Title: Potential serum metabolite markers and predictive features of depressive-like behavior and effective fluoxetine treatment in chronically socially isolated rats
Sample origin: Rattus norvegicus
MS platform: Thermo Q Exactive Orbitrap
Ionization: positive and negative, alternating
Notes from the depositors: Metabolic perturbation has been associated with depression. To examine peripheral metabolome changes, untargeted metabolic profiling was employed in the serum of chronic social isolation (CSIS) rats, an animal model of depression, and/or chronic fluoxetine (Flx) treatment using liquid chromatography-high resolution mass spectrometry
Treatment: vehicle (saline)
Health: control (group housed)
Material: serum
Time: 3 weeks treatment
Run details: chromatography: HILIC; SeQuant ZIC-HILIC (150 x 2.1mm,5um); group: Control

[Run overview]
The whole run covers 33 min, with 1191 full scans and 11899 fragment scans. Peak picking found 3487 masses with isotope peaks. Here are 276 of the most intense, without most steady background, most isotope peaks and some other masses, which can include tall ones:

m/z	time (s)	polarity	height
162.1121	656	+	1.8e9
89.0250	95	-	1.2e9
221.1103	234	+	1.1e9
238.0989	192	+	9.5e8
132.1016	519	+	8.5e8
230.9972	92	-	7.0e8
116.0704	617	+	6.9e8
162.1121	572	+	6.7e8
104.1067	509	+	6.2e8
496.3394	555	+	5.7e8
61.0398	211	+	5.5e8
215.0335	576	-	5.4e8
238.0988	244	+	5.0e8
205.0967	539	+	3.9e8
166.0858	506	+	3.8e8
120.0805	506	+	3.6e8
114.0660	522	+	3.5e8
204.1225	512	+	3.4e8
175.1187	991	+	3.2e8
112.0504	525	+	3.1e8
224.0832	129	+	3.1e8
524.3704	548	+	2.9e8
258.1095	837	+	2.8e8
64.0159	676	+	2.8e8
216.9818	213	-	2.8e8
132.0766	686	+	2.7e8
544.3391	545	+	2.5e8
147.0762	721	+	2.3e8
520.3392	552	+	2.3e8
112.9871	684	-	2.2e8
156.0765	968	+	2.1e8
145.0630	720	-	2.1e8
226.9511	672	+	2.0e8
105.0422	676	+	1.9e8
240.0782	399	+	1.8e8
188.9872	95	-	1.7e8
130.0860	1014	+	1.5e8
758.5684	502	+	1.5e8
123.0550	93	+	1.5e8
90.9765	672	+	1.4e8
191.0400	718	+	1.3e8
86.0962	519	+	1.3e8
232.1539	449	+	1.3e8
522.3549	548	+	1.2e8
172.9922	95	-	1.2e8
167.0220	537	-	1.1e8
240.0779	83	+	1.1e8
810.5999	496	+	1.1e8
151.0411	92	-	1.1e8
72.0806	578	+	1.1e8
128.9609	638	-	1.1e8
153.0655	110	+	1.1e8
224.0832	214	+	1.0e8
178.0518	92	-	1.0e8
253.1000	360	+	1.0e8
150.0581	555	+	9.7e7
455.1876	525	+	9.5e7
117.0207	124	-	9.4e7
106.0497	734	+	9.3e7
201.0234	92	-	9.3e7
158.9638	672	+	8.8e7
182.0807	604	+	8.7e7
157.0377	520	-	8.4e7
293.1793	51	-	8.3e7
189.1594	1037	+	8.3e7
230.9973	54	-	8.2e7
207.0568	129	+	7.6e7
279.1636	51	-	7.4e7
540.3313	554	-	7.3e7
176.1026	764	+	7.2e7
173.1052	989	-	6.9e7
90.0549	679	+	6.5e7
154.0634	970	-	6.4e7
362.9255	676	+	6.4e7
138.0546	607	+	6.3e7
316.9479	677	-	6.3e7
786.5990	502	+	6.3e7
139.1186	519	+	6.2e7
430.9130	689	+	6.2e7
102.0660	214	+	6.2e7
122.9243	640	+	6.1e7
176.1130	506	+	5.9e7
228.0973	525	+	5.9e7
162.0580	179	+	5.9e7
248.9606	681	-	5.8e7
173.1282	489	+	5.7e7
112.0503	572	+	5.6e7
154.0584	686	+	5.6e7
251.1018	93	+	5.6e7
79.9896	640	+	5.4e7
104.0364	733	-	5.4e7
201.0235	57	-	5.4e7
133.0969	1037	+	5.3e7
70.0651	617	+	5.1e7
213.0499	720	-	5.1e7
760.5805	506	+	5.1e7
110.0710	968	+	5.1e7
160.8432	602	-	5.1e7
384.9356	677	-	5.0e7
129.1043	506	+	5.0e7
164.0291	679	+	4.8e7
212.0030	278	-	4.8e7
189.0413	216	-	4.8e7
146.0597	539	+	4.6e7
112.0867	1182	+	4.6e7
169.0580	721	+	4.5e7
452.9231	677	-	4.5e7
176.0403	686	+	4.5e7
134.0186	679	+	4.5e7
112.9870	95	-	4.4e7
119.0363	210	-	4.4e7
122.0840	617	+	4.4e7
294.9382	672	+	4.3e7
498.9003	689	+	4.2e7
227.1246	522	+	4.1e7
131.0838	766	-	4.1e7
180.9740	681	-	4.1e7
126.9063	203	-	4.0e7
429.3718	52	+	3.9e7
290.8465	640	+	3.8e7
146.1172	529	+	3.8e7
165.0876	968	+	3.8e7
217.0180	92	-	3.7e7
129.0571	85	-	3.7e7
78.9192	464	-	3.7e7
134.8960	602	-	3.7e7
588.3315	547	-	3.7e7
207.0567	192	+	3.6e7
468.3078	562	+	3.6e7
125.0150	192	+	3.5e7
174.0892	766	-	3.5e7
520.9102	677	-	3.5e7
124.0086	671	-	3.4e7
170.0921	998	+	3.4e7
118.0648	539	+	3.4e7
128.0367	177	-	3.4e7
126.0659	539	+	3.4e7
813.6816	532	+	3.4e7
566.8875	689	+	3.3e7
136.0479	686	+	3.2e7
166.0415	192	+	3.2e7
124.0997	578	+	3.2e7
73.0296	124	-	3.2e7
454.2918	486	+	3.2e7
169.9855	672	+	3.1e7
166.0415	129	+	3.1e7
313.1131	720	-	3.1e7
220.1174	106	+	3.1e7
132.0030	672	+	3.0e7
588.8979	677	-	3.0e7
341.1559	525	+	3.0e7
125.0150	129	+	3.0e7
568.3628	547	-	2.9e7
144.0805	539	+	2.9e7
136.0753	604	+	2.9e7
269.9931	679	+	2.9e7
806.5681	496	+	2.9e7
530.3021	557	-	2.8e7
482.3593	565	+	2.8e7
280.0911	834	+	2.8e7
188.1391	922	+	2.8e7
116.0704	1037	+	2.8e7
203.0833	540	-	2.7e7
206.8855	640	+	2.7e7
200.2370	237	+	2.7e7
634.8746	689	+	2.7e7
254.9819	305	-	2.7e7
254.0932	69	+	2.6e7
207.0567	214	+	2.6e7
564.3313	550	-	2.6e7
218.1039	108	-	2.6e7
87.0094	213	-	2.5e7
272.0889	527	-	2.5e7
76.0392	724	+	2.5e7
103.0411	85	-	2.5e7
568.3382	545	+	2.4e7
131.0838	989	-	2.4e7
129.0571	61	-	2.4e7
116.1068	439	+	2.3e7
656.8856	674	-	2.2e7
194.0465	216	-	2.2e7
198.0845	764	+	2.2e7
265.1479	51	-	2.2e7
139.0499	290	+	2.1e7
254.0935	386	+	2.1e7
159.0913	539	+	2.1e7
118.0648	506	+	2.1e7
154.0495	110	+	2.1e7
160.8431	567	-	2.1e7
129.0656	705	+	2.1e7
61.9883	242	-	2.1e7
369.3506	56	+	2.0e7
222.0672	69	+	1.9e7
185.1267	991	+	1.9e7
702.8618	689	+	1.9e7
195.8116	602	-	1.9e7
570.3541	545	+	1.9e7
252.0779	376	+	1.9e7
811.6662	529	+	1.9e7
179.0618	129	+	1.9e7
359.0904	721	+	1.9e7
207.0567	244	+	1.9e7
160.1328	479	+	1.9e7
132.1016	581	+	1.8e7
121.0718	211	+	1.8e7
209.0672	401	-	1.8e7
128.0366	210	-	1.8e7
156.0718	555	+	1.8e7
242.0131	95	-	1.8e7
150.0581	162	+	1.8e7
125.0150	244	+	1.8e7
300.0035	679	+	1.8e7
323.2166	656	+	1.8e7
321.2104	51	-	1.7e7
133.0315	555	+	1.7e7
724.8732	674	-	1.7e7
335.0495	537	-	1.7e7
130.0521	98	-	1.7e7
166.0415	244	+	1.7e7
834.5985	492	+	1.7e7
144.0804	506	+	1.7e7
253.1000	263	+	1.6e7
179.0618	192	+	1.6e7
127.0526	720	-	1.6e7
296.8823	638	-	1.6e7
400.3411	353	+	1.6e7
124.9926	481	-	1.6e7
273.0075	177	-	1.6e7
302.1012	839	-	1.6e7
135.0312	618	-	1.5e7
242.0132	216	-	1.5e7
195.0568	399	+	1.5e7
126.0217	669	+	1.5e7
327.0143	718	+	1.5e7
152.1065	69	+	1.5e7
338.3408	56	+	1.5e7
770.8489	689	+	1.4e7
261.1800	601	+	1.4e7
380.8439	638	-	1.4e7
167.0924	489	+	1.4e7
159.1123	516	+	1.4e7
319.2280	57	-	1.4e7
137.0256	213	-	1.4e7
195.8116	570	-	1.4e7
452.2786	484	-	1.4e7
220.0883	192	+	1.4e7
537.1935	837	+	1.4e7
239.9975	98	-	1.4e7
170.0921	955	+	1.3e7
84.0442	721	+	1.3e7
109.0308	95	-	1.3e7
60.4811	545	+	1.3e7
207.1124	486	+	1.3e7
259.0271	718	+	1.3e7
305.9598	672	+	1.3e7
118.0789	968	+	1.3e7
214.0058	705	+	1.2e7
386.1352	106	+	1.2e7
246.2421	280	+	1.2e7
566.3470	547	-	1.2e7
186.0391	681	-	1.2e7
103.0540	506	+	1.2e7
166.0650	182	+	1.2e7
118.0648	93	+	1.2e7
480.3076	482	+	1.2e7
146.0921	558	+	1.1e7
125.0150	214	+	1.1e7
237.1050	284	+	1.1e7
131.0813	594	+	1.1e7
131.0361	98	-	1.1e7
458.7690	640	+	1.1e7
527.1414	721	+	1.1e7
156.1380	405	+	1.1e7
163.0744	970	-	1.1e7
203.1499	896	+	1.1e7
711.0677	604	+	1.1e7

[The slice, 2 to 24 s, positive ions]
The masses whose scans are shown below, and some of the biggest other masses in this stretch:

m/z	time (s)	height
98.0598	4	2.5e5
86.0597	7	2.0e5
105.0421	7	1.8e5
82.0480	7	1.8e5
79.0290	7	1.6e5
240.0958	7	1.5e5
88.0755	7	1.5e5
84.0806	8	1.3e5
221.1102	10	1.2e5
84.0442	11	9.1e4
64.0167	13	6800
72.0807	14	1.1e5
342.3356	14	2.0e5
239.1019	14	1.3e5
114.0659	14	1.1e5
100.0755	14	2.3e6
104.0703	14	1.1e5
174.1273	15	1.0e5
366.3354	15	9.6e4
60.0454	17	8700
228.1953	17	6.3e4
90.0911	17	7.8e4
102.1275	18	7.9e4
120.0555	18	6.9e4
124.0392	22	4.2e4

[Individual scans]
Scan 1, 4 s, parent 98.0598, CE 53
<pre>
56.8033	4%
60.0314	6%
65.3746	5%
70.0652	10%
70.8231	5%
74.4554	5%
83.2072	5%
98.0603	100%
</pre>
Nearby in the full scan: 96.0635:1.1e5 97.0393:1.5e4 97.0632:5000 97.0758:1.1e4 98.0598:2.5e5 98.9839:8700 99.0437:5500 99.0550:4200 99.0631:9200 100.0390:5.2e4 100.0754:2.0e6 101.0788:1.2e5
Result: Ion formula C5H8NO+; adduct and structure open. This scan alone may not settle the call.

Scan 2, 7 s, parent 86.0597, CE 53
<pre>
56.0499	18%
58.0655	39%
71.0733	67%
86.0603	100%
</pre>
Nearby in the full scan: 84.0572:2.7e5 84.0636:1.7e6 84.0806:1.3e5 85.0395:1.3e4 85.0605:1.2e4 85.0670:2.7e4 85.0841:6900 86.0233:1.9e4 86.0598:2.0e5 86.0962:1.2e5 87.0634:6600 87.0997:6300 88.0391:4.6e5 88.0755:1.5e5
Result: Ion C4H8NO+, likely [M+H]+ of C4H7NO; structure open.

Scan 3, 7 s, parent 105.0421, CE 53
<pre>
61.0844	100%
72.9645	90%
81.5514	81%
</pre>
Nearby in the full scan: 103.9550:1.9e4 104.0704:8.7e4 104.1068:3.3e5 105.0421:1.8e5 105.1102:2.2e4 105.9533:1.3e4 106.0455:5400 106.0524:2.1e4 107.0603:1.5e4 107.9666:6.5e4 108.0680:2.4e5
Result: Ion formula C4H6N2Na+; adduct and structure open. This ion alone may not settle the call. Some main peaks are unassigned, so the spectrum may be mixed.

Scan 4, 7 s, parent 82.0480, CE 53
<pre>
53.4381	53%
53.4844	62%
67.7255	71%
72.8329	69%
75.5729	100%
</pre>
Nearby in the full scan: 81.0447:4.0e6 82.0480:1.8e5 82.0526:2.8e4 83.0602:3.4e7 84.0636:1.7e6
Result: Ion formula C4H5N2+; adduct and structure open. What was isolated is the M+1 isotope of that ion.

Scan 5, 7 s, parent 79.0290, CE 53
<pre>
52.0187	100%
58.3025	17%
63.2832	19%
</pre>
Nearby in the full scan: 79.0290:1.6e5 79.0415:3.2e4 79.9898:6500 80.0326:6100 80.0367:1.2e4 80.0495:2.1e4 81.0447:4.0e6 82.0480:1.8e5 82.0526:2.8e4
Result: Ion C4H3N2+, likely [M+H]+ of C4H2N2; structure open. This scan alone may not settle the call. (p = 0.79).
Peak formulas, by exact mass: 52.0187 = C3H2N+ (HCN lost)

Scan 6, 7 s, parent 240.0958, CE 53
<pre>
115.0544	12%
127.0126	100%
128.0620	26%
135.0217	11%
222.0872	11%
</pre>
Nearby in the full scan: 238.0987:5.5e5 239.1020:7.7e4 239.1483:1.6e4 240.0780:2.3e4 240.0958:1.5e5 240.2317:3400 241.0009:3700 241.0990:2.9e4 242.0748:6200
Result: Ion formula C13H17ClNO+; adduct and structure open. What was isolated is the M+2 isotope of that ion.

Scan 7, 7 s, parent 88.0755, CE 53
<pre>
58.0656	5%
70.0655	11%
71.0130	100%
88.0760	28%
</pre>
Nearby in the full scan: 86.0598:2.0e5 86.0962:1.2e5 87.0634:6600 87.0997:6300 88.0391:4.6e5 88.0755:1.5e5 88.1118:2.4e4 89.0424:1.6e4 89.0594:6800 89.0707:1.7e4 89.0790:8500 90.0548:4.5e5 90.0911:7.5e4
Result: Ion C4H10NO+, likely [M+H]+ of C4H9NO; structure open. Some main peaks are unassigned, so the spectrum may be mixed. The spectrum may be mixed.

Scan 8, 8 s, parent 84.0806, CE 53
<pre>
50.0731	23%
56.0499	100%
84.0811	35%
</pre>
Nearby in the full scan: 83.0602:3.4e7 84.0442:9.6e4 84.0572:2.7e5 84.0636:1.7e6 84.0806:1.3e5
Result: Ion formula C5H10N+; adduct and structure open. This scan alone may not settle the call. (p = 0.97) The spectrum may be mixed.
Peak formulas, by exact mass: 84.0811 = precursor | 56.0499 = C3H6N+ (C2H4 lost)

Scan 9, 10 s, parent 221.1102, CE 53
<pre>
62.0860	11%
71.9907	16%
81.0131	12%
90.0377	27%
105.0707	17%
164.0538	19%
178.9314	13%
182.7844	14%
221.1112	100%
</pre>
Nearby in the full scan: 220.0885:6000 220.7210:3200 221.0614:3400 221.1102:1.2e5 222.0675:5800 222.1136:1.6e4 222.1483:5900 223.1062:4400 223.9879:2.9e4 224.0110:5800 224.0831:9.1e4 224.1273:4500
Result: Likely Xylazine, Cc1cccc(C)c1NC1=NCCCS1 or a close isomer (C12H16N2S, [M+H]+). (p = 0.89). Class: Benzene and substituted derivatives.
Structure candidates for C12H16N2S [M+H]+, most likely first: Xylazine, Cc1cccc(C)c1NC1=NCCCS1 0.44 | something else 0.56
Peak formulas, by exact mass: 221.1112 = precursor | 164.0538 = C9H10NS+ (C3H7N lost) | 105.0707 = C8H9+ | 90.0377 = C3H8NS+ | 71.9907 = C2H2NS+

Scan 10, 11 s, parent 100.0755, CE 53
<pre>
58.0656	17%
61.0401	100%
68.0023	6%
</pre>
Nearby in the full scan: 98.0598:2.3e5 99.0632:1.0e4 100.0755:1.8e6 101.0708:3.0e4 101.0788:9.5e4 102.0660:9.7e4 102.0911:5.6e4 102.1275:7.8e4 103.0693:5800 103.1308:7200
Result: Tentative composition C5H10NO+. Some main peaks are unassigned, so the spectrum may be mixed.

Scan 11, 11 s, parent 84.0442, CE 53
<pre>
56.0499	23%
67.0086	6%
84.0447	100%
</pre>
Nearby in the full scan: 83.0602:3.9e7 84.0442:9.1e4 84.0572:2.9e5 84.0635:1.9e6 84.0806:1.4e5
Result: Ion C4H6NO+, likely [M+H]+ of C4H5NO; structure open. (p = 0.88) The spectrum may be mixed.
Peak formulas, by exact mass: 84.0447 = precursor | 56.0499 = C3H6N+ (CO lost)

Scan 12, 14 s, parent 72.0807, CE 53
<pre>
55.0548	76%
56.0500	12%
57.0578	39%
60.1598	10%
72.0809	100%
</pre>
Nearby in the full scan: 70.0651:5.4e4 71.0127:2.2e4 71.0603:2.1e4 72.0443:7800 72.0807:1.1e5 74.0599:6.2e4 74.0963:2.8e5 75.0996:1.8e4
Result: Ion C4H10N+, likely [M+H]+ of C4H9N; structure open. (p = 0.85).
Peak formulas, by exact mass: 72.0809 = precursor | 56.0500 = C3H6N+ (CH4 lost) | 55.0548 = C4H7+ (NH3 lost)

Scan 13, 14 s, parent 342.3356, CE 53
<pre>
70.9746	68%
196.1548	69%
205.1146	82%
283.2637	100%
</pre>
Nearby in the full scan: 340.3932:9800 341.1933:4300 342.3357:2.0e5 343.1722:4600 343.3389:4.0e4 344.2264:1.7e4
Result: Tentative composition C21H44NO2+. Some main peaks are unassigned, so the spectrum may be mixed.

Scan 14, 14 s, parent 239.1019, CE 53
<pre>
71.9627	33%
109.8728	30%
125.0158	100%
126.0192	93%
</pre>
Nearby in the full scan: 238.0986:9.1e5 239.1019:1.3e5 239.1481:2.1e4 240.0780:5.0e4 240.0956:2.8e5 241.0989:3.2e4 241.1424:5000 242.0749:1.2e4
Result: Tentative composition C11H15N2O4+. This scan alone may not settle the call. Some main peaks are unassigned, so the spectrum may be mixed.

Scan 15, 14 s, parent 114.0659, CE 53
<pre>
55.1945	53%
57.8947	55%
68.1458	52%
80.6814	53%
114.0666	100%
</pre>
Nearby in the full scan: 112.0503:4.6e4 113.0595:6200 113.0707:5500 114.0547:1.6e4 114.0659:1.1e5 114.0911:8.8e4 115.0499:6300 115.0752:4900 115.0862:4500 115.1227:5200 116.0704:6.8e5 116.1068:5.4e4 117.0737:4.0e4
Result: Tentative composition C4H8N3O+. This scan alone may not settle the call.

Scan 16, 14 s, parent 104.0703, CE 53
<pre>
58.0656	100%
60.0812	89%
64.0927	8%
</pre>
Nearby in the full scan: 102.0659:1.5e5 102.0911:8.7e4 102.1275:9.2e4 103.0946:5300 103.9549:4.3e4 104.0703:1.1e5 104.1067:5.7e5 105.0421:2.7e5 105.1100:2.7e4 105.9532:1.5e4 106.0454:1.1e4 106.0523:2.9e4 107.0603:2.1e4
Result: Ion C4H10NO2+, likely [M+H]+ of C4H9NO2; structure open. (p = 0.77) Class: Carboxylic acids and derivatives. The spectrum may be mixed.
Structure candidates for C4H9NO2 [M+H]+, most likely first: Dimethylglycine, CN(C)CC(=O)O 0.27 | N-Ethylglycine, CCNCC(=O)O 0.08 | 3-amino-1-hydroxybutan-2-one, CC(N)C(=O)CO 0.04 | something else 0.61
Peak formulas, by exact mass: 60.0812 = C3H10N+ (CO2 lost) | 58.0656 = C3H8N+ (CH2O2 lost)

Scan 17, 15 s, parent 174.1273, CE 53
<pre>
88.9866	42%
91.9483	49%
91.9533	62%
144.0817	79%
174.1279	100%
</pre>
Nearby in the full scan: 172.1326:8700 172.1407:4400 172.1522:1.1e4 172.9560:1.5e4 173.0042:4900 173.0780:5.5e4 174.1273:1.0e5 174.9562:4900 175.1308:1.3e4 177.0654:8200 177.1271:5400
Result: Ion formula C12H16N+; adduct and structure open.

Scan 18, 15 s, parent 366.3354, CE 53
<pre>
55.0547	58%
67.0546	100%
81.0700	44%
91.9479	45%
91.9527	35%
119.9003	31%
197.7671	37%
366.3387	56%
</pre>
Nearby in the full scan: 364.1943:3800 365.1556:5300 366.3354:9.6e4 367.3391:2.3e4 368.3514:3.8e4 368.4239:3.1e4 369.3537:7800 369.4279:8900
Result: Tentative composition C23H44NO2+. (p = 0.63).
Peak formulas, by exact mass: 366.3387 = precursor | 81.0700 = C6H9+ | 67.0546 = C5H7+ | 55.0547 = C4H7+

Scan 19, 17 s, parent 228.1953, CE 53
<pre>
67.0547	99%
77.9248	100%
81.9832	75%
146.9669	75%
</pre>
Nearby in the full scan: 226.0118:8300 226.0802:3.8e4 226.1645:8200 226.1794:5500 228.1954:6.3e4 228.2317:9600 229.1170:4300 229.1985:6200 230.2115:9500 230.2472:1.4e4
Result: Tentative composition C13H26NO2+. Some main peaks are unassigned, so the spectrum may be mixed.

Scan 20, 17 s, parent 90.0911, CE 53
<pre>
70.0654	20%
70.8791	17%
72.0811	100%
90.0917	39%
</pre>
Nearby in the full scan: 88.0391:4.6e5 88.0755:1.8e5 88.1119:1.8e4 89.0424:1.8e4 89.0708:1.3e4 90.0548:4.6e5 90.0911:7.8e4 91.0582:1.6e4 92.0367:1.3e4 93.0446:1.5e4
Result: Tentatively Dimethylethanolamine, CN(C)CCO or a related isomer (C4H11NO, [M+H]+). (p = 0.52) Class: Organonitrogen compounds. The spectrum may be mixed.
Structure candidates for C4H11NO [M+H]+, most likely first: Dimethylethanolamine, CN(C)CCO 0.45 | something else 0.55
Peak formulas, by exact mass: 90.0917 = precursor | 72.0811 = C4H10N+ (H2O lost)

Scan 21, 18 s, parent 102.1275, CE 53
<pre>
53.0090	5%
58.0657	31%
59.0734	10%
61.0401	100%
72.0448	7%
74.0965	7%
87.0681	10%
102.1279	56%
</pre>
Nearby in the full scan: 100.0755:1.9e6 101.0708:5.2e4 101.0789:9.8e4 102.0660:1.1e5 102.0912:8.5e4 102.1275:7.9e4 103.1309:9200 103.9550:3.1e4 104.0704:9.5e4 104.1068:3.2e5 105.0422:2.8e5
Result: Ion C6H16N+, likely [M+H]+ of C6H15N; structure open. The spectrum may be mixed.

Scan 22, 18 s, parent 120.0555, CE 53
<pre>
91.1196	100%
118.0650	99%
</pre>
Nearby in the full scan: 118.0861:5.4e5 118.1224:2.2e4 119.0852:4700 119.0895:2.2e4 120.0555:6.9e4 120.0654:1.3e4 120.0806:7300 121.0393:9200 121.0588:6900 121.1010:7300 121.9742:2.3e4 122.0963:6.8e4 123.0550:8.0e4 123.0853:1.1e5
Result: Ion formula C6H6N3+; adduct and structure open. This scan alone may not settle the call. Some main peaks are unassigned, so the spectrum may be mixed.

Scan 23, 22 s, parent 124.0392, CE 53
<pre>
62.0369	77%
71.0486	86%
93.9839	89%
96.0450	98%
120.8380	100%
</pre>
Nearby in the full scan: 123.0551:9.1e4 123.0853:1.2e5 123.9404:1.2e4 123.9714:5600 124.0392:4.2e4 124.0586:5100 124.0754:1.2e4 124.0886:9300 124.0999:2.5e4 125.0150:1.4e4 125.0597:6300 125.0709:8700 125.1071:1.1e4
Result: Tentative composition C6H6NO2+. The spectrum may be mixed.

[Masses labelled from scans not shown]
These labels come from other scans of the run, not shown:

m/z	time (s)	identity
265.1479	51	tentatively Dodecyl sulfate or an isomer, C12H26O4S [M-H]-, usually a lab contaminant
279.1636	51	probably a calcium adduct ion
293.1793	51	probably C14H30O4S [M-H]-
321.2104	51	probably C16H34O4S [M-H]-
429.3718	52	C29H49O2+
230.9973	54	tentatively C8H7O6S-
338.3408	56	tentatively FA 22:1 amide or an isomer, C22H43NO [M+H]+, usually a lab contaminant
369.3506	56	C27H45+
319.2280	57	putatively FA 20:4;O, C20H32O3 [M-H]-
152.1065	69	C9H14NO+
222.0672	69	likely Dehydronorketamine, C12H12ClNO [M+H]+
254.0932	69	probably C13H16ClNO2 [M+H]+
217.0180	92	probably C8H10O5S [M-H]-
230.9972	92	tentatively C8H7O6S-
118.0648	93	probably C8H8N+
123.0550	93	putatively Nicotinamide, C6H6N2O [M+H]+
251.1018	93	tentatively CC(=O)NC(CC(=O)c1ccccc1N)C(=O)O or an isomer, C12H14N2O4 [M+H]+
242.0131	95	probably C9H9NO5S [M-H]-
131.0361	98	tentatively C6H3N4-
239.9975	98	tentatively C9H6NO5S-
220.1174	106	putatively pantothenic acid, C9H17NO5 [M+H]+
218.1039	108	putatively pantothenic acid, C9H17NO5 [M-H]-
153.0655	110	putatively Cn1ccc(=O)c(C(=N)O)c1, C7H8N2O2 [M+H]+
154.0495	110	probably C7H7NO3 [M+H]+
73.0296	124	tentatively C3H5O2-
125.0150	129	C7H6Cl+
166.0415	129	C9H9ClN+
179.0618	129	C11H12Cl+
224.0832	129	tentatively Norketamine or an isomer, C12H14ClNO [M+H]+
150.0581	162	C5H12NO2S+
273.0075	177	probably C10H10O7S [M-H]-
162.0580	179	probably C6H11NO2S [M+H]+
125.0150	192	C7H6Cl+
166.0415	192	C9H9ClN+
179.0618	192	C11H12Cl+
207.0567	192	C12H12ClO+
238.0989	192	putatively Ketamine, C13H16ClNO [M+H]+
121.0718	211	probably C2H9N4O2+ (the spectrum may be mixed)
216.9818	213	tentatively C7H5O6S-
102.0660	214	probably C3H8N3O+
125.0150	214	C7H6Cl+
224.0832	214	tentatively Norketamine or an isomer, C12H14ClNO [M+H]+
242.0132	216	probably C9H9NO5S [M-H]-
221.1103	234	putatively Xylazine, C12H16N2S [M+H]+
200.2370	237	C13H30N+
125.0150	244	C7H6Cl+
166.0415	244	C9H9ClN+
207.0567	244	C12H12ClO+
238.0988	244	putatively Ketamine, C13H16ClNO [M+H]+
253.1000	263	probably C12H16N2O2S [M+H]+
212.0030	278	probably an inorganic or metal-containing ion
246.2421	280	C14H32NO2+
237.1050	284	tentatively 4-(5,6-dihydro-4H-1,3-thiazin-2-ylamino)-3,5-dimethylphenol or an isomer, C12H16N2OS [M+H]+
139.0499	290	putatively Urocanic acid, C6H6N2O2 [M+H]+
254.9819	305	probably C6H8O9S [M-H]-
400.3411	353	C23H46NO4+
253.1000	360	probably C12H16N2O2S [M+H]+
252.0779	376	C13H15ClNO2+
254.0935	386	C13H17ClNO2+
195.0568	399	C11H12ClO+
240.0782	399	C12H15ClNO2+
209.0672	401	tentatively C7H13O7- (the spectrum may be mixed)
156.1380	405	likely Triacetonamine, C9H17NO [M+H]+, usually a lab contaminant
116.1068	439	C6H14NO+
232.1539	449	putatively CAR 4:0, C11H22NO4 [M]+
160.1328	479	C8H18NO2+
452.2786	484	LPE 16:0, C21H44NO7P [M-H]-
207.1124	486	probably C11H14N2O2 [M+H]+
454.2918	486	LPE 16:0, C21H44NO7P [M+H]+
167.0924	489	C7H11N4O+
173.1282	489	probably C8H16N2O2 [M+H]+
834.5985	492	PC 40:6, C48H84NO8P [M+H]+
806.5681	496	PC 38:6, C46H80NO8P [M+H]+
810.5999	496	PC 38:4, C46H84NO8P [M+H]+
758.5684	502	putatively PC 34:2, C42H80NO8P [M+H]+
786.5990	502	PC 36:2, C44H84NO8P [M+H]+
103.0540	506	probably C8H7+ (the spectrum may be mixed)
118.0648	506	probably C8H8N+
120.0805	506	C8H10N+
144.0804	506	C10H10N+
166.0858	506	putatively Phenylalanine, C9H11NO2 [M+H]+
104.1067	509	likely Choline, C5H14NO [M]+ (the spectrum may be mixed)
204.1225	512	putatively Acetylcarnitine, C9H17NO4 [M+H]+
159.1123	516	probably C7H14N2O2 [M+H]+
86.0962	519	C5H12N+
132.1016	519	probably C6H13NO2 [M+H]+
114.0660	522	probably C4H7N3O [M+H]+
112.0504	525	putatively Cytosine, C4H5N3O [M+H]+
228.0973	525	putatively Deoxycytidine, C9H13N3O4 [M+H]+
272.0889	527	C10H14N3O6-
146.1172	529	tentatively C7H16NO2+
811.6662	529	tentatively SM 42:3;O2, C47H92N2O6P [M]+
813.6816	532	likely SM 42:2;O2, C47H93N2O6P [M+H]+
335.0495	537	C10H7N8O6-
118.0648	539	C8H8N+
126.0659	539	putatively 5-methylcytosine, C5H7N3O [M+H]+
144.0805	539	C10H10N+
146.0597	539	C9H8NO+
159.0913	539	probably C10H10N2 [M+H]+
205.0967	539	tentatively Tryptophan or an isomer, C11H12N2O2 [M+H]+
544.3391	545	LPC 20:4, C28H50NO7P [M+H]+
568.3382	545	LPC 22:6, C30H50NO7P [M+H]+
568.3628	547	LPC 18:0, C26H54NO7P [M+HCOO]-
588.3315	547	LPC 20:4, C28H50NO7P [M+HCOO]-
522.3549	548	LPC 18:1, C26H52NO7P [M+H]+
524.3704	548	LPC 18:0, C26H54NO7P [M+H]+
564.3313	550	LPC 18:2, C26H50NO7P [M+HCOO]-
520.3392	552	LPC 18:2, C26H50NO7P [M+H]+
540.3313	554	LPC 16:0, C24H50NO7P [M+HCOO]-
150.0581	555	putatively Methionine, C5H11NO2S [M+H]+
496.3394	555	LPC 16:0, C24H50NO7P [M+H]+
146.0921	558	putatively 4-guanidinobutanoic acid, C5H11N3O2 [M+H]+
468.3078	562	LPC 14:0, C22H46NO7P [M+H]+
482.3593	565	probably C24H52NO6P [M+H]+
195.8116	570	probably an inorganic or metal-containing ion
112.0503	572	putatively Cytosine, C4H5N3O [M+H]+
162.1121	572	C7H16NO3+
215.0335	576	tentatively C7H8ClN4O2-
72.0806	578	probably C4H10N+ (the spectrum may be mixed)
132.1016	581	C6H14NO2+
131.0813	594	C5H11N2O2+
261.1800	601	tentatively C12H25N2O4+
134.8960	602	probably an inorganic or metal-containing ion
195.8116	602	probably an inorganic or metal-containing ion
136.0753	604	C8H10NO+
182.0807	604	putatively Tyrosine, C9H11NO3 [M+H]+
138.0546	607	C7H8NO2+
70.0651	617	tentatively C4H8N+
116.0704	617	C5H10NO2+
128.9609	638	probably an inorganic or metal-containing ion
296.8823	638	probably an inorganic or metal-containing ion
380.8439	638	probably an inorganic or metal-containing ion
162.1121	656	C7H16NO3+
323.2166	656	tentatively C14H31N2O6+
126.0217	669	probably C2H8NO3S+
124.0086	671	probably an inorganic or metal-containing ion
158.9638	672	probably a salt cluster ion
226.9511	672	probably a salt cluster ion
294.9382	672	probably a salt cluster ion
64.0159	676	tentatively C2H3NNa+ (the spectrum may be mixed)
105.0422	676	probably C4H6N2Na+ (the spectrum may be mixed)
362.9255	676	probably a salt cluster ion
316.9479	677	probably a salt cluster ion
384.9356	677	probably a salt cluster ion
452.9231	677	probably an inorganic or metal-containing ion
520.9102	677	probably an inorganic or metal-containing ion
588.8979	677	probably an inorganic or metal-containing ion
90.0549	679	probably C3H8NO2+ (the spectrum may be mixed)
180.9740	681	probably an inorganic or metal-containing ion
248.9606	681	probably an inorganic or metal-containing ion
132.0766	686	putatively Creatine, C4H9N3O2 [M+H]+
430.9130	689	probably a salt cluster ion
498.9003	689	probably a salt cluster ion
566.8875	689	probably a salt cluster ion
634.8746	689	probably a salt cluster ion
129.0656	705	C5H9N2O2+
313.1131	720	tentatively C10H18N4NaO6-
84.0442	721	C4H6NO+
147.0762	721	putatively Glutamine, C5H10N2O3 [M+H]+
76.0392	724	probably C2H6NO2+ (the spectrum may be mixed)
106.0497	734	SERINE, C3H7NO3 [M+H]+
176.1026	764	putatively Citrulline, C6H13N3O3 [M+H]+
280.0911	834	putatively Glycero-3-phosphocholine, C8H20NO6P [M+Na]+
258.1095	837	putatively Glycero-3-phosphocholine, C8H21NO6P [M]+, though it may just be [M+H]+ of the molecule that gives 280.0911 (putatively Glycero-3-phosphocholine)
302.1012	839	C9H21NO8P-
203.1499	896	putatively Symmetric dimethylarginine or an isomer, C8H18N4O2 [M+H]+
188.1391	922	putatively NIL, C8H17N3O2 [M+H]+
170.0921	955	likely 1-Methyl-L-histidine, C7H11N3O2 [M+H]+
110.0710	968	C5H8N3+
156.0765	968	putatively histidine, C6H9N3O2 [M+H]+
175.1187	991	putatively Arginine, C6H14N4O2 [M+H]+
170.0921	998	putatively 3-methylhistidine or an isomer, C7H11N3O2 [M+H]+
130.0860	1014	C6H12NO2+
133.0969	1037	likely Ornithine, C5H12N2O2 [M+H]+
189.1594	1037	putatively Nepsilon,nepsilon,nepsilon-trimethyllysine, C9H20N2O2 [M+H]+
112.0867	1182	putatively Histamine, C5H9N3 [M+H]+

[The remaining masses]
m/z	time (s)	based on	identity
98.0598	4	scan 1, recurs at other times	probably C5H8NO+ (perhaps background, or a peak's tail)
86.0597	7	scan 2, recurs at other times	probably C4H7NO [M+H]+ (perhaps background, or a peak's tail)
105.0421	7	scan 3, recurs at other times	probably C4H6N2Na+ (the spectrum may be mixed) (perhaps background, or a peak's tail)
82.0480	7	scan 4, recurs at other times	perhaps an isotope peak of C4H5N2+ (perhaps background, or a peak's tail)
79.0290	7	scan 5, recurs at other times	probably C4H2N2 [M+H]+ (perhaps background, or a peak's tail)
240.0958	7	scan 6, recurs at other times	perhaps an isotope peak of C13H17ClNO+ (perhaps background, or a peak's tail)
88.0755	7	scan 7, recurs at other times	probably C4H9NO [M+H]+ (the spectrum may be mixed) (perhaps background, or a peak's tail)
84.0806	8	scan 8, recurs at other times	probably C5H10N+ (the spectrum may be mixed) (perhaps background, or a peak's tail)
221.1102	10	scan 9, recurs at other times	likely Xylazine or an isomer, C12H16N2S [M+H]+ (perhaps background, or a peak's tail)
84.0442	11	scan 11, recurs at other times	probably C4H5NO [M+H]+ (the spectrum may be mixed) (perhaps background, or a peak's tail)
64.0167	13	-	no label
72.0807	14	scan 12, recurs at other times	probably C4H9N [M+H]+ (perhaps background, or a peak's tail)
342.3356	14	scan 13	tentatively C21H44NO2+ (the spectrum may be mixed)
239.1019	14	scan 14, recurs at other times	tentatively C11H15N2O4+ (the spectrum may be mixed) (perhaps background, or a peak's tail)
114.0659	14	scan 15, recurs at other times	tentatively C4H8N3O+ (perhaps background, or a peak's tail)
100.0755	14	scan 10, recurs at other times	tentatively C5H10NO+ (the spectrum may be mixed) (perhaps background, or a peak's tail)
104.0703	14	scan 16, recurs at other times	probably C4H9NO2 [M+H]+ (the spectrum may be mixed) (perhaps background, or a peak's tail)
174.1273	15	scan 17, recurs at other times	probably C12H16N+ (perhaps background, or a peak's tail)
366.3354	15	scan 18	tentatively C23H44NO2+
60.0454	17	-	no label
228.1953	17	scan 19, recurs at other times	tentatively C13H26NO2+ (the spectrum may be mixed) (perhaps background, or a peak's tail)
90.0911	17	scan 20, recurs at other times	tentatively Dimethylethanolamine or an isomer, C4H11NO [M+H]+ (the spectrum may be mixed) (perhaps background, or a peak's tail)
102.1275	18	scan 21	probably C6H15N [M+H]+ (the spectrum may be mixed)
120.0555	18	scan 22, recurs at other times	probably C6H6N3+ (the spectrum may be mixed) (perhaps background, or a peak's tail)
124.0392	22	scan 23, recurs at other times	tentatively C6H6NO2+ (the spectrum may be mixed) (perhaps background, or a peak's tail)
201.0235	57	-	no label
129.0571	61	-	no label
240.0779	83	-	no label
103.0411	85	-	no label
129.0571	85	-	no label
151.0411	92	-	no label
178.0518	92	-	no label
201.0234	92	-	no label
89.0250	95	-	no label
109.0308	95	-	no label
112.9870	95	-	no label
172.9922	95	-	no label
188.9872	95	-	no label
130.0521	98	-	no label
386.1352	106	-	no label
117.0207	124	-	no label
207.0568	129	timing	probably [M+H-NH3]+ of the molecule that gives 224.0832 (tentatively Norketamine or an isomer)
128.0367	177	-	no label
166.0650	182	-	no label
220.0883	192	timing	probably [M+H-H2O]+ of the molecule that gives 238.0989 (putatively Ketamine)
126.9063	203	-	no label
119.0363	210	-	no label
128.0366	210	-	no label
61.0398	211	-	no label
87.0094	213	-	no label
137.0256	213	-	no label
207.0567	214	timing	probably [M+H-NH3]+ of the molecule that gives 224.0832 (tentatively Norketamine or an isomer)
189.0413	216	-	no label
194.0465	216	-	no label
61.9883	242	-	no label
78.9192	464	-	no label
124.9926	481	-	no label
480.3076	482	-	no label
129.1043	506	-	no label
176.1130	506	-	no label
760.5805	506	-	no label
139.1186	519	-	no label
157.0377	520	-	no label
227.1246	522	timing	probably [2M+H]+ of the molecule that gives 114.0660 (C4H7N3O)
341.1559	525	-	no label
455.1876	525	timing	probably [2M+H]+ of the molecule that gives 228.0973 (putatively Deoxycytidine)
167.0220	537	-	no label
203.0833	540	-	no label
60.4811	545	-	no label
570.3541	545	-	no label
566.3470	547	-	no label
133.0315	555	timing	probably [M+H-NH3]+ of the molecule that gives 150.0581 (putatively Methionine)
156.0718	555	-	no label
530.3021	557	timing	probably [M+Cl]- of the molecule that gives 540.3313 (LPC 16:0)
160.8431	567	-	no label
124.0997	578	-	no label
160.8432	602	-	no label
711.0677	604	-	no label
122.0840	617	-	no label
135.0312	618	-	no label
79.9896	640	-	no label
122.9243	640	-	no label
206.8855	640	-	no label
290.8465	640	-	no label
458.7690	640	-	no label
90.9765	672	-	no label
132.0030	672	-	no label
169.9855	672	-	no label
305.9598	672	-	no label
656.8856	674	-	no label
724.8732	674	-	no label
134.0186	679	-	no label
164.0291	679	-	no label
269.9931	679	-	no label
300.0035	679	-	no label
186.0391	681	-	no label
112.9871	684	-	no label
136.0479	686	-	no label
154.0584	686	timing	probably [M+Na]+ of the molecule that gives 132.0766 (putatively Creatine)
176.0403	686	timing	probably [M+2Na-H]+ of the molecule that gives 132.0766 (putatively Creatine)
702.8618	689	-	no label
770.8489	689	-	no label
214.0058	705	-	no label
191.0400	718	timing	probably [M+2Na-H]+ of the molecule that gives 147.0762 (putatively Glutamine)
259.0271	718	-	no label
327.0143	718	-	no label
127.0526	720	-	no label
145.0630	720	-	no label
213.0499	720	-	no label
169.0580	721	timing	probably [M+Na]+ of the molecule that gives 147.0762 (putatively Glutamine)
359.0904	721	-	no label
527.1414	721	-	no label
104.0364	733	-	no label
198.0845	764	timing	probably [M+Na]+ of the molecule that gives 176.1026 (putatively Citrulline)
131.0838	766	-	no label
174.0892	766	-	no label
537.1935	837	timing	probably [2M+Na]+ of the molecule that gives 280.0911 (putatively Glycero-3-phosphocholine)
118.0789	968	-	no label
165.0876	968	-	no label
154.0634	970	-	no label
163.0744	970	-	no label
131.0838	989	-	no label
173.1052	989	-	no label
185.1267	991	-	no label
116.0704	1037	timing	probably [M+H-NH3]+ of the molecule that gives 133.0969 (likely Ornithine)

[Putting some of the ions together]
- At 129 s, 2 masses probably come from one molecule, tentatively Norketamine or an isomer (C12H14ClNO): 224.0832 [M+H]+ and 207.0568 [M+H-NH3]+.
- At 192 s, 2 masses probably come from one molecule, putatively Ketamine (C13H16ClNO): 238.0989 [M+H]+ and 220.0883 [M+H-H2O]+.
- At 214 s, 2 masses probably come from one molecule, tentatively Norketamine or an isomer (C12H14ClNO): 224.0832 [M+H]+ and 207.0567 [M+H-NH3]+.
- At 522 s, 2 masses probably come from one molecule, C4H7N3O: 114.0660 [M+H]+ and 227.1246 [2M+H]+.
- At 525 s, 2 masses probably come from one molecule, putatively Deoxycytidine (C9H13N3O4): 228.0973 [M+H]+ and 455.1876 [2M+H]+.
- At 554 s, 2 masses probably come from one molecule, LPC 16:0 (C24H50NO7P): 540.3313 [M+HCOO]- and 530.3021 [M+Cl]-.
- At 555 s, 2 masses probably come from one molecule, putatively Methionine (C5H11NO2S): 150.0581 [M+H]+ and 133.0315 [M+H-NH3]+.
- At 686 s, 3 masses probably come from one molecule, putatively Creatine (C4H9N3O2): 132.0766 [M+H]+, 154.0584 [M+Na]+ and 176.0403 [M+2Na-H]+.
- At 721 s, 3 masses probably come from one molecule, putatively Glutamine (C5H10N2O3): 147.0762 [M+H]+, 169.0580 [M+Na]+ and 191.0400 [M+2Na-H]+.
- At 764 s, 2 masses probably come from one molecule, putatively Citrulline (C6H13N3O3): 176.1026 [M+H]+ and 198.0845 [M+Na]+.
- At 834 s, 2 masses probably come from one molecule, putatively Glycero-3-phosphocholine (C8H20NO6P): 280.0911 [M+Na]+ and 537.1935 [2M+Na]+.
- At 1037 s, 2 masses probably come from one molecule, likely Ornithine (C5H12N2O2): 133.0969 [M+H]+ and 116.0704 [M+H-NH3]+.